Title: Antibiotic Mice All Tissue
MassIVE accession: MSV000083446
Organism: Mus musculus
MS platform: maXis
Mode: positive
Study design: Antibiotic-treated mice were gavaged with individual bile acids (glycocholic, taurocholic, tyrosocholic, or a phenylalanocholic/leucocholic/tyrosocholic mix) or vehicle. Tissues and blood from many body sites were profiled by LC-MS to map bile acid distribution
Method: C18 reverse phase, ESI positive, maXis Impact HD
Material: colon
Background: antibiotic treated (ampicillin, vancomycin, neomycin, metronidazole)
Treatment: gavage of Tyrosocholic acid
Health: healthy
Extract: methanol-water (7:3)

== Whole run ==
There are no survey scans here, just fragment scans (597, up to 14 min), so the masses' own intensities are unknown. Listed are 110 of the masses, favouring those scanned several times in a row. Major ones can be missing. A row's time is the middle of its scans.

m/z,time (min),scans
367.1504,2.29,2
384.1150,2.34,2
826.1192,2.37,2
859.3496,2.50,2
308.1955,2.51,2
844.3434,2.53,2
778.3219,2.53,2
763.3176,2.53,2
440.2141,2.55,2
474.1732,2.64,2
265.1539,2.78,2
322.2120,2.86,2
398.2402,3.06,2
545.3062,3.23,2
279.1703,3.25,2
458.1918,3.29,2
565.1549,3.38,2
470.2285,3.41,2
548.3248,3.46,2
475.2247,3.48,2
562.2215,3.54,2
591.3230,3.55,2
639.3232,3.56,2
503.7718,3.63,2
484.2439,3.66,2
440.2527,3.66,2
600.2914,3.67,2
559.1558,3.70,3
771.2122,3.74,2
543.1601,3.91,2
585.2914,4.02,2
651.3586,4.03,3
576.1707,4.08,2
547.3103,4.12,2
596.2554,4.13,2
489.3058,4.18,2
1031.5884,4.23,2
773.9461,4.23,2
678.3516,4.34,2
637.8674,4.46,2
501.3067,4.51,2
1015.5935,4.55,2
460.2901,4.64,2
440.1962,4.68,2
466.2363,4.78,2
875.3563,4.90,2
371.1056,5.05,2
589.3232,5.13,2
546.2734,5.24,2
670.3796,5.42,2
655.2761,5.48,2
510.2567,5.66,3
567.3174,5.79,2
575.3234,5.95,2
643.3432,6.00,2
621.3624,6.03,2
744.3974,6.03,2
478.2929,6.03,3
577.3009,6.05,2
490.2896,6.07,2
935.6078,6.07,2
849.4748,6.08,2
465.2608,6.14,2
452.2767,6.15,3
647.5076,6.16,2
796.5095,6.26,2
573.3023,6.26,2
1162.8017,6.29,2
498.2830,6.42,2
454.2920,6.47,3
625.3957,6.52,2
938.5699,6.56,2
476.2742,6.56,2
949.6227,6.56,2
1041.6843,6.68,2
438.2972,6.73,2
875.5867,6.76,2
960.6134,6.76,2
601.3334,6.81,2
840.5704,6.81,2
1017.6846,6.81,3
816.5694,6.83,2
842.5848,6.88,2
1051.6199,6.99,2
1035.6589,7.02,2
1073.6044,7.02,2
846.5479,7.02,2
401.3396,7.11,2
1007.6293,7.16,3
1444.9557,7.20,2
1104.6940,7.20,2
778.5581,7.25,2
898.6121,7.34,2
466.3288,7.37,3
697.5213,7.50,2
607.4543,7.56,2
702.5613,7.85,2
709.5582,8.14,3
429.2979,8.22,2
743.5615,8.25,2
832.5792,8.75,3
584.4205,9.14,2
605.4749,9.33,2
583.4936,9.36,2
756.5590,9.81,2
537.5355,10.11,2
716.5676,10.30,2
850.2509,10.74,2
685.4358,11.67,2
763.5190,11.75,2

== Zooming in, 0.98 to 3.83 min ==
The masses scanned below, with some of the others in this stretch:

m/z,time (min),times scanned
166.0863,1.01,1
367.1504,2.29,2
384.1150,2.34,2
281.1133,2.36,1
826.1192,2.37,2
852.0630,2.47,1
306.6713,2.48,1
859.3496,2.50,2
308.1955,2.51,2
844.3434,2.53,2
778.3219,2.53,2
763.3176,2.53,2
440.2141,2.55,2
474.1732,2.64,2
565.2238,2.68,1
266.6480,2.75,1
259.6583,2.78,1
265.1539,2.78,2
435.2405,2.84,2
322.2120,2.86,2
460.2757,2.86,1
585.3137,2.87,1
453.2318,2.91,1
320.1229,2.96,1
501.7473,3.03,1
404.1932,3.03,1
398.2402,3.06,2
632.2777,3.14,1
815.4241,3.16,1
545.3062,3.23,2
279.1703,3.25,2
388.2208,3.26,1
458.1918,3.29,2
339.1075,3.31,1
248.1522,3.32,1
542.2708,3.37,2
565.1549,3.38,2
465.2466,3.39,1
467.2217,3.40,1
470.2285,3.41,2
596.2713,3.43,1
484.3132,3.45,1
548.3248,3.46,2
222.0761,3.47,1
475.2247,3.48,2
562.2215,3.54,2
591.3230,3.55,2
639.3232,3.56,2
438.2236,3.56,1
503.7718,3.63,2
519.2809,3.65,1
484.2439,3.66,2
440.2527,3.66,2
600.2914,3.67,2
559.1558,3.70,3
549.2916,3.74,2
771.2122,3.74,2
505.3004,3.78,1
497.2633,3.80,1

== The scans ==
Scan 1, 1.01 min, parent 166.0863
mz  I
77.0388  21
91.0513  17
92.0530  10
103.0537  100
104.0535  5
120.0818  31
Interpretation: Tentative composition C9H12NO2+. This scan alone may not settle the call.
Peak formulas, by exact mass: 77.0388 C6H5+; 103.0537 C8H7+

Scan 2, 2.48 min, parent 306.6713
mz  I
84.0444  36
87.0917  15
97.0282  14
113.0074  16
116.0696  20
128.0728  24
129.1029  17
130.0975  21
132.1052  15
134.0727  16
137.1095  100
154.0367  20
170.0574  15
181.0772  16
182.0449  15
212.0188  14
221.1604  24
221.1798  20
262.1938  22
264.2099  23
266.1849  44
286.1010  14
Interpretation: Small ions: 97.0282 C5H5O2+, 87.0917 C4H11N2+, 84.0444 C4H6NO+. Commonly read as 84.0444 (glutamate or glutamine fragment), though other structures fit. No confident formula. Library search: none.

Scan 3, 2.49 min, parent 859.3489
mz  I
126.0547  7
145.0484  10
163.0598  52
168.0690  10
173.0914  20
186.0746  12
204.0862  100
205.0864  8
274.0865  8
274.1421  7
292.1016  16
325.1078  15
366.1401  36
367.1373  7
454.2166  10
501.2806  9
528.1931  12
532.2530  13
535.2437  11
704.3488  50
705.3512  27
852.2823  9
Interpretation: Neutral losses: C12H20O10 to 535.2437. Small ions: 173.0914 C7H13N2O3+, 163.0598 C6H11O5+, 126.0547 C6H8NO2+. Commonly read as 163.0598 (hexose oxonium), though other structures fit. No confident formula. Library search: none.

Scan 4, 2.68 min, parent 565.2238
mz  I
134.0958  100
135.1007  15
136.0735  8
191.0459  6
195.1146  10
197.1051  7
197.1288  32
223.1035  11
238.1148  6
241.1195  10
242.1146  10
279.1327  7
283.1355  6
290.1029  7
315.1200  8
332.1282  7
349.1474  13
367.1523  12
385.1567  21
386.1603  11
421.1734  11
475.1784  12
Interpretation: Neutral losses: C12H20O10 to 241.1195. Small ions: 134.0958 C9H12N+. No confident formula. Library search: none.

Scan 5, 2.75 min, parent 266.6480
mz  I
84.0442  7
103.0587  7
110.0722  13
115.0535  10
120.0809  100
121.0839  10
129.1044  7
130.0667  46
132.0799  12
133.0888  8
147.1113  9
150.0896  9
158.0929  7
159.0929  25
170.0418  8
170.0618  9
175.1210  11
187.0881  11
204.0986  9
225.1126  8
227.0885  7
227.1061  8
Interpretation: No confident formula. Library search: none.

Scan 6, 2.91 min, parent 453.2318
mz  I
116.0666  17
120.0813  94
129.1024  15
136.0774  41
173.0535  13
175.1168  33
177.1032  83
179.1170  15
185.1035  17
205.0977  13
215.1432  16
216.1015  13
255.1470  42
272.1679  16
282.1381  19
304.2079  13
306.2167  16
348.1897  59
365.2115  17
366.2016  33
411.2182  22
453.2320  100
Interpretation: Small ions: 129.1024 C6H13N2O+. No confident formula. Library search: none.

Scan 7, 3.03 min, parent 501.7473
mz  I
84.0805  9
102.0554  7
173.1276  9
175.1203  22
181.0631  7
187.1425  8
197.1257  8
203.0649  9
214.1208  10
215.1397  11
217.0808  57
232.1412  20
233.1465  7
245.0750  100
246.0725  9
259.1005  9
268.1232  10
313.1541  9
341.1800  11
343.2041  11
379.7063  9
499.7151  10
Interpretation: Small ions: 102.0554 C4H8NO2+, 84.0805 C5H10N+. No confident formula. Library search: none.

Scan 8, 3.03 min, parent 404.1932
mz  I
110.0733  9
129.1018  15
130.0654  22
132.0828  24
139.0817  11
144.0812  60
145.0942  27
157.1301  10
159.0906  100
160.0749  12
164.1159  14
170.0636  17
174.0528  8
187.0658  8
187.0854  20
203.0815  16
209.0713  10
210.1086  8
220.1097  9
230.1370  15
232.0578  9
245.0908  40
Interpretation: Small ions: 130.0654 C9H8N+, 129.1018 C6H13N2O+. Commonly read as 130.0654 (indole methylene), though other structures fit. No confident formula. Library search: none.

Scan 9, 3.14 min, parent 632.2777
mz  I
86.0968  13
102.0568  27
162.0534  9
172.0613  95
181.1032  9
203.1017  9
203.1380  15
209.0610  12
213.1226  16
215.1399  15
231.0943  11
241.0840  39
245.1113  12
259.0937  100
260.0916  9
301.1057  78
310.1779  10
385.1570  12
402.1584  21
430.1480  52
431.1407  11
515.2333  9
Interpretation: Tentative composition C26H42N5O13+.
Candidates for C26H41N5O13 [M+H]+, with the chance of each: CC(=O)NC(CCC(=O)O)C(=O)NC(CCC(=O)O)C(=O)NC(CCC(=O)O)C(=O)NC(CC(C)C)C(=O)NC(C)C(=O)O (in silico): 8%; CCC(C)C(NC(=O)C(CCC(=O)O)NC(=O)C(CCC(=O)O)NC(=O)C(CCC(=O)O)NC(C)=O)C(=O)NC(C)C(=O)O (in silico): 3%; other: 89%
Peak formulas, by exact mass: 86.0968 C5H12N+; 172.0613 C8H6N5+; 203.1017 C8H15N2O4+; 203.1380 C9H19N2O3+; 213.1226 C10H17N2O3+; 241.0840 C13H11N3O2+•; 245.1113 C8H15N5O4+•; 259.0937 C13H13N3O3+•; 301.1057 C17H17O5+; 431.1407 C16H23N4O10+; 515.2333 C22H35N4O10+

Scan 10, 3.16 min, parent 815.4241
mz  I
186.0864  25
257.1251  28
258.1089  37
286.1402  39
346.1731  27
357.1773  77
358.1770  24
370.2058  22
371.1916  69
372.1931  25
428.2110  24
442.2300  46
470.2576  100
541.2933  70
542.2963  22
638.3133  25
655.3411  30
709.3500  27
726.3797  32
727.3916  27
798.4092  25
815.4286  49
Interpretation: Tentative composition C34H59N10O13+.
Peak formulas, by exact mass: 186.0864 C7H12N3O3+; 257.1251 C11H13N8+; 346.1731 C14H20N9O2+; 358.1770 C20H20N7+; 370.2058 C15H32NO9+; 541.2933 C19H41N8O10+; 638.3133 C28H44N7O10+; 709.3500 C31H49N8O11+; 727.3916 C27H55N10O13+; 815.4286 C34H59N10O13+ (precursor)

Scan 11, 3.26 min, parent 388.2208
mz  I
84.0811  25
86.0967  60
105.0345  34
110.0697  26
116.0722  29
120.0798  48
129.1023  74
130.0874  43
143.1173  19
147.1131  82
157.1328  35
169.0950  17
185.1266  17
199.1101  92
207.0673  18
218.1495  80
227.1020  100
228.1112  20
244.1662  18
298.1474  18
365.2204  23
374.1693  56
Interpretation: Small ions: 147.1131 C6H15N2O2+, 143.1173 C7H15N2O+, 129.1023 C6H13N2O+, 86.0967 C5H12N+, 84.0811 C5H10N+. Commonly read as 86.0967 (leucine or isoleucine immonium), 84.0811 (lysine or pipecolate immonium), though other structures fit. No confident formula. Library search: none.

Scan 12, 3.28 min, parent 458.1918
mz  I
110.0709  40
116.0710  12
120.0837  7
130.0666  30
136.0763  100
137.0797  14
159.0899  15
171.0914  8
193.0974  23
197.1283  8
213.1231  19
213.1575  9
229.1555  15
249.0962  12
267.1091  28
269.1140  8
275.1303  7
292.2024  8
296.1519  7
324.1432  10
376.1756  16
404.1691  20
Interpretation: Small ions: 171.0914 C11H11N2+, 116.0710 C5H10NO2+, 110.0709 C5H8N3+. Commonly read as 110.0709 (histidine immonium), though other structures fit. No confident formula. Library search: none.

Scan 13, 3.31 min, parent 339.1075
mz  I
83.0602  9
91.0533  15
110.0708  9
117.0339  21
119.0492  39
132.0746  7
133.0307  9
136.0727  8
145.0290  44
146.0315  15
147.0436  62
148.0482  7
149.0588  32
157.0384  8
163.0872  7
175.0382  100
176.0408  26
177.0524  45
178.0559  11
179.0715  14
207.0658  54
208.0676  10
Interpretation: Ion C16H19O8+, likely [M+H]+ of C16H18O8; structure open.
Candidates for C16H18O8 [M+H]+, with the chance of each: COc1cc(C=CC(=O)OCC2OC(=O)CC2O)cc(OC)c1O (in silico): 18%; other: 82%
Peak formulas, by exact mass: 91.0533 C7H7+; 117.0339 C8H5O+; 119.0492 C8H7O+; 145.0290 C9H5O2+; 147.0436 C9H7O2+; 149.0588 C9H9O2+; 175.0382 C10H7O3+

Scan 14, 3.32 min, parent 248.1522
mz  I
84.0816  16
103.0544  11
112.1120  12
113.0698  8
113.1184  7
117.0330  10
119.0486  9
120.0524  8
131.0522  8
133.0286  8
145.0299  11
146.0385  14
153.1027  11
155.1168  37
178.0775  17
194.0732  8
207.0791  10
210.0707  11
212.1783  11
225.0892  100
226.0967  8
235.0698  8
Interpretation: Small ions: 112.1120 C7H14N+. No confident formula. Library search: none.

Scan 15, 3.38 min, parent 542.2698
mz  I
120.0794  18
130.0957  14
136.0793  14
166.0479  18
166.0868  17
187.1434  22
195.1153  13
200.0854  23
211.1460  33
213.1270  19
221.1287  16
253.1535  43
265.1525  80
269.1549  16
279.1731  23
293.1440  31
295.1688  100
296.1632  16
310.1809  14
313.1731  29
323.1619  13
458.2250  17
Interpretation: Ion C25H40N3O10+, likely [M+H]+ of C25H39N3O10; structure open. This scan alone may not settle the call.
Candidates for C25H39N3O10 [M+H]+, with the chance of each: CC(C)CC(NC(=O)C(NCC(=O)C(O)C(O)C(O)CO)C(C)O)C(=O)NC(Cc1ccccc1)C(=O)O (in silico): 15%; other: 85%
Peak formulas, by exact mass: 166.0868 C9H12NO2+; 187.1434 C9H19N2O2+; 213.1270 C15H17O+; 221.1287 C12H17N2O2+; 253.1535 C13H21N2O3+; 279.1731 C20H23O+; 295.1688 C20H23O2+; 296.1632 C19H22NO2+; 458.2250 C21H34N2O9+•

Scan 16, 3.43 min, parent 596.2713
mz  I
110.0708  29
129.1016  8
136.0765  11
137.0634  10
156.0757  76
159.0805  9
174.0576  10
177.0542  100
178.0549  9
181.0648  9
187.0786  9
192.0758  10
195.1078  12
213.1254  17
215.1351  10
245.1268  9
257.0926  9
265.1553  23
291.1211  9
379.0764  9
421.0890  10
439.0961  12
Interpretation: Small ions: 110.0708 C5H8N3+. Commonly read as 110.0708 (histidine immonium), though other structures fit. No confident formula. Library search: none.

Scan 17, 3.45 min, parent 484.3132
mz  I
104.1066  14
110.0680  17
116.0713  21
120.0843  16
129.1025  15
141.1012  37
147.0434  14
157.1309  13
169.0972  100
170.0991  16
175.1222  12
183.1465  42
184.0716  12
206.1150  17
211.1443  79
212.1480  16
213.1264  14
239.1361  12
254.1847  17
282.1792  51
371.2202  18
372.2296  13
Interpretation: Ion C23H42N5O6+, likely [M+H]+ of C23H41N5O6; structure open. Likely class: Polypeptides. This scan alone may not settle the call.
Peak formulas, by exact mass: 104.1066 C5H14NO+; 116.0713 C5H10NO2+; 129.1025 C6H13N2O+; 141.1012 C7H13N2O+; 147.0434 C9H7O2+; 169.0972 C8H13N2O2+; 175.1222 C11H15N2+; 184.0716 C7H10N3O3+; 211.1443 C11H19N2O2+; 213.1264 C15H17O+; 371.2202 C21H29N3O3+•

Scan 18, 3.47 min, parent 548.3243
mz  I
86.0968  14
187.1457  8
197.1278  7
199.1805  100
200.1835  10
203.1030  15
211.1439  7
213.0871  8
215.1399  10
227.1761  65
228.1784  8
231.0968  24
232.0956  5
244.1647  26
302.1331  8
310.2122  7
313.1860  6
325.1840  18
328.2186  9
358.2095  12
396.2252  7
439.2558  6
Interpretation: Tentative composition C27H50NO8S+. The call may need more than this one scan. Some main peaks are unassigned, so the spectrum may be mixed.

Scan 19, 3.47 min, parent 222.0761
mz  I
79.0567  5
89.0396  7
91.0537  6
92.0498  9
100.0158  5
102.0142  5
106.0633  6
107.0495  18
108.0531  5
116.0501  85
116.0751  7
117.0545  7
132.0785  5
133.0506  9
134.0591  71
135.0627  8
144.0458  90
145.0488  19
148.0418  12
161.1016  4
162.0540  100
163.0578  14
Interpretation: Tentative composition C11H12NO4+. The call may need more than this one scan.
Candidates for C11H11NO4 [M+H]+, with the chance of each: 3,5-dihydroxy-3-(2-oxopropyl)-1H-indol-2-one, CC(=O)CC1(O)C(=O)Nc2ccc(O)cc21: 14%; Methyl 5-hydroxyoxindole-3-acetate, COC(=O)CC1C(=O)Nc2ccc(O)cc21: 10%; other: 76%
Peak formulas, by exact mass: 91.0537 C7H7+; 92.0498 C6H6N+; 107.0495 C7H7O+; 116.0501 C8H6N+; 134.0591 C8H8NO+; 162.0540 C9H8NO2+

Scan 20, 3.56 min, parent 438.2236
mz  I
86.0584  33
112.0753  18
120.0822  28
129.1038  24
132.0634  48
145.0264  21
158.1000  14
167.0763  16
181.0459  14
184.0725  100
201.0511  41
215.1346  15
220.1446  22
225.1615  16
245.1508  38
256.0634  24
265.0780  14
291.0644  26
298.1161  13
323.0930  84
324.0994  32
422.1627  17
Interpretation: Small ions: 112.0753 C6H10NO+. No confident formula. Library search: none.

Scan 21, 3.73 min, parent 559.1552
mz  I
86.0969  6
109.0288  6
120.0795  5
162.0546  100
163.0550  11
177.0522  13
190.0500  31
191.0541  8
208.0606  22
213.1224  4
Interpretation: Small ions: 109.0288 C6H5O2+, 86.0969 C5H12N+. Candidate ion formulas, none certain: C18H33N4O12P2+ 0.13. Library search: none.

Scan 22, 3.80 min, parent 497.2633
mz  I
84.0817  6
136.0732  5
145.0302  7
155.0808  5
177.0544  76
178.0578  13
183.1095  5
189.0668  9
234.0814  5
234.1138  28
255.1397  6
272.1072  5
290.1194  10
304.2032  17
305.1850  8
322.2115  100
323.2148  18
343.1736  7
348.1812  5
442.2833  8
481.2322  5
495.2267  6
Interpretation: Ion C28H37N2O6+, likely [M+H]+ of C28H36N2O6; structure open.

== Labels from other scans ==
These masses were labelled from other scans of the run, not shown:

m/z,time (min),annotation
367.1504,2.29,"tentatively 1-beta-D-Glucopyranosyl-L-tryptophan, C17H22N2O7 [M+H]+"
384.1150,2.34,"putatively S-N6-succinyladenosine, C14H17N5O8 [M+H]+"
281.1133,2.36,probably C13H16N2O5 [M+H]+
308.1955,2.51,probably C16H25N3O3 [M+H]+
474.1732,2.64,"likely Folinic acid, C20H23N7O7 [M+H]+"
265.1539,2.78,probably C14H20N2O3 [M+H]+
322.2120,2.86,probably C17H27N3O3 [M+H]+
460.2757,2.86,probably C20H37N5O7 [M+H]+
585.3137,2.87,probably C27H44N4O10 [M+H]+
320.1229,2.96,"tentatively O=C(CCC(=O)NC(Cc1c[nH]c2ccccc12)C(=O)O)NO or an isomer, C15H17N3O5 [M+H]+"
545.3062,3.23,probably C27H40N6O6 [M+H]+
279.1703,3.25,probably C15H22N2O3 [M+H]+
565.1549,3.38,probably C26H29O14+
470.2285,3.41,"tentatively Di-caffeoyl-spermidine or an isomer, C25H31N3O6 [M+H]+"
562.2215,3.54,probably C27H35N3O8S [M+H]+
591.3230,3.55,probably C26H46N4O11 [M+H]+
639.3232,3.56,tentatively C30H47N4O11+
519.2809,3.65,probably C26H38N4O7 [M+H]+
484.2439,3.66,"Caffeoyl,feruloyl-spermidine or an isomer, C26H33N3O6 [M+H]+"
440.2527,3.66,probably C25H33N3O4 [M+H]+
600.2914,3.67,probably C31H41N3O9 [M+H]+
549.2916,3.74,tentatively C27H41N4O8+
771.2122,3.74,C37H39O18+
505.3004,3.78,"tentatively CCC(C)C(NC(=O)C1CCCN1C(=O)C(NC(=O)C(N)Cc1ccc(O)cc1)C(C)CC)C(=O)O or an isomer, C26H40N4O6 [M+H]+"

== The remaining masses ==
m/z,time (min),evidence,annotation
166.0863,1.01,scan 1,tentatively C9H12NO2+
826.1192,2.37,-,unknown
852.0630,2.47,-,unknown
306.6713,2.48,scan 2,unknown
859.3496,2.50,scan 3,unknown
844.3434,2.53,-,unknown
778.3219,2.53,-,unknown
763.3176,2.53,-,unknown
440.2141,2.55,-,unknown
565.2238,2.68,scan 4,unknown
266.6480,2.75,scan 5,unknown
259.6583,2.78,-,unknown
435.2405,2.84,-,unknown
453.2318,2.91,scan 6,unknown
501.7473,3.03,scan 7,unknown
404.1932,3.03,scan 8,unknown
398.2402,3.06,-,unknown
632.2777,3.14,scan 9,tentatively C26H42N5O13+
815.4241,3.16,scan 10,tentatively C34H59N10O13+
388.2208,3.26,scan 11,unknown
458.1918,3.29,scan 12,unknown
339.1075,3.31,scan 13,probably C16H18O8 [M+H]+
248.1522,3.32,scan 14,unknown
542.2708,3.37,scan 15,probably C25H39N3O10 [M+H]+
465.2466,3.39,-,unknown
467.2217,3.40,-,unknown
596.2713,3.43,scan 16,unknown
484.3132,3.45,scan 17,probably C23H41N5O6 [M+H]+
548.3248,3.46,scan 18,tentatively C27H50NO8S+ (the spectrum may be mixed)
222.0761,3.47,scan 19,tentatively C11H12NO4+
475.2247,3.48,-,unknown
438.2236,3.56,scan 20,unknown
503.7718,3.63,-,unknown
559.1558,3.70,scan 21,unknown
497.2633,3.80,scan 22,probably C28H36N2O6 [M+H]+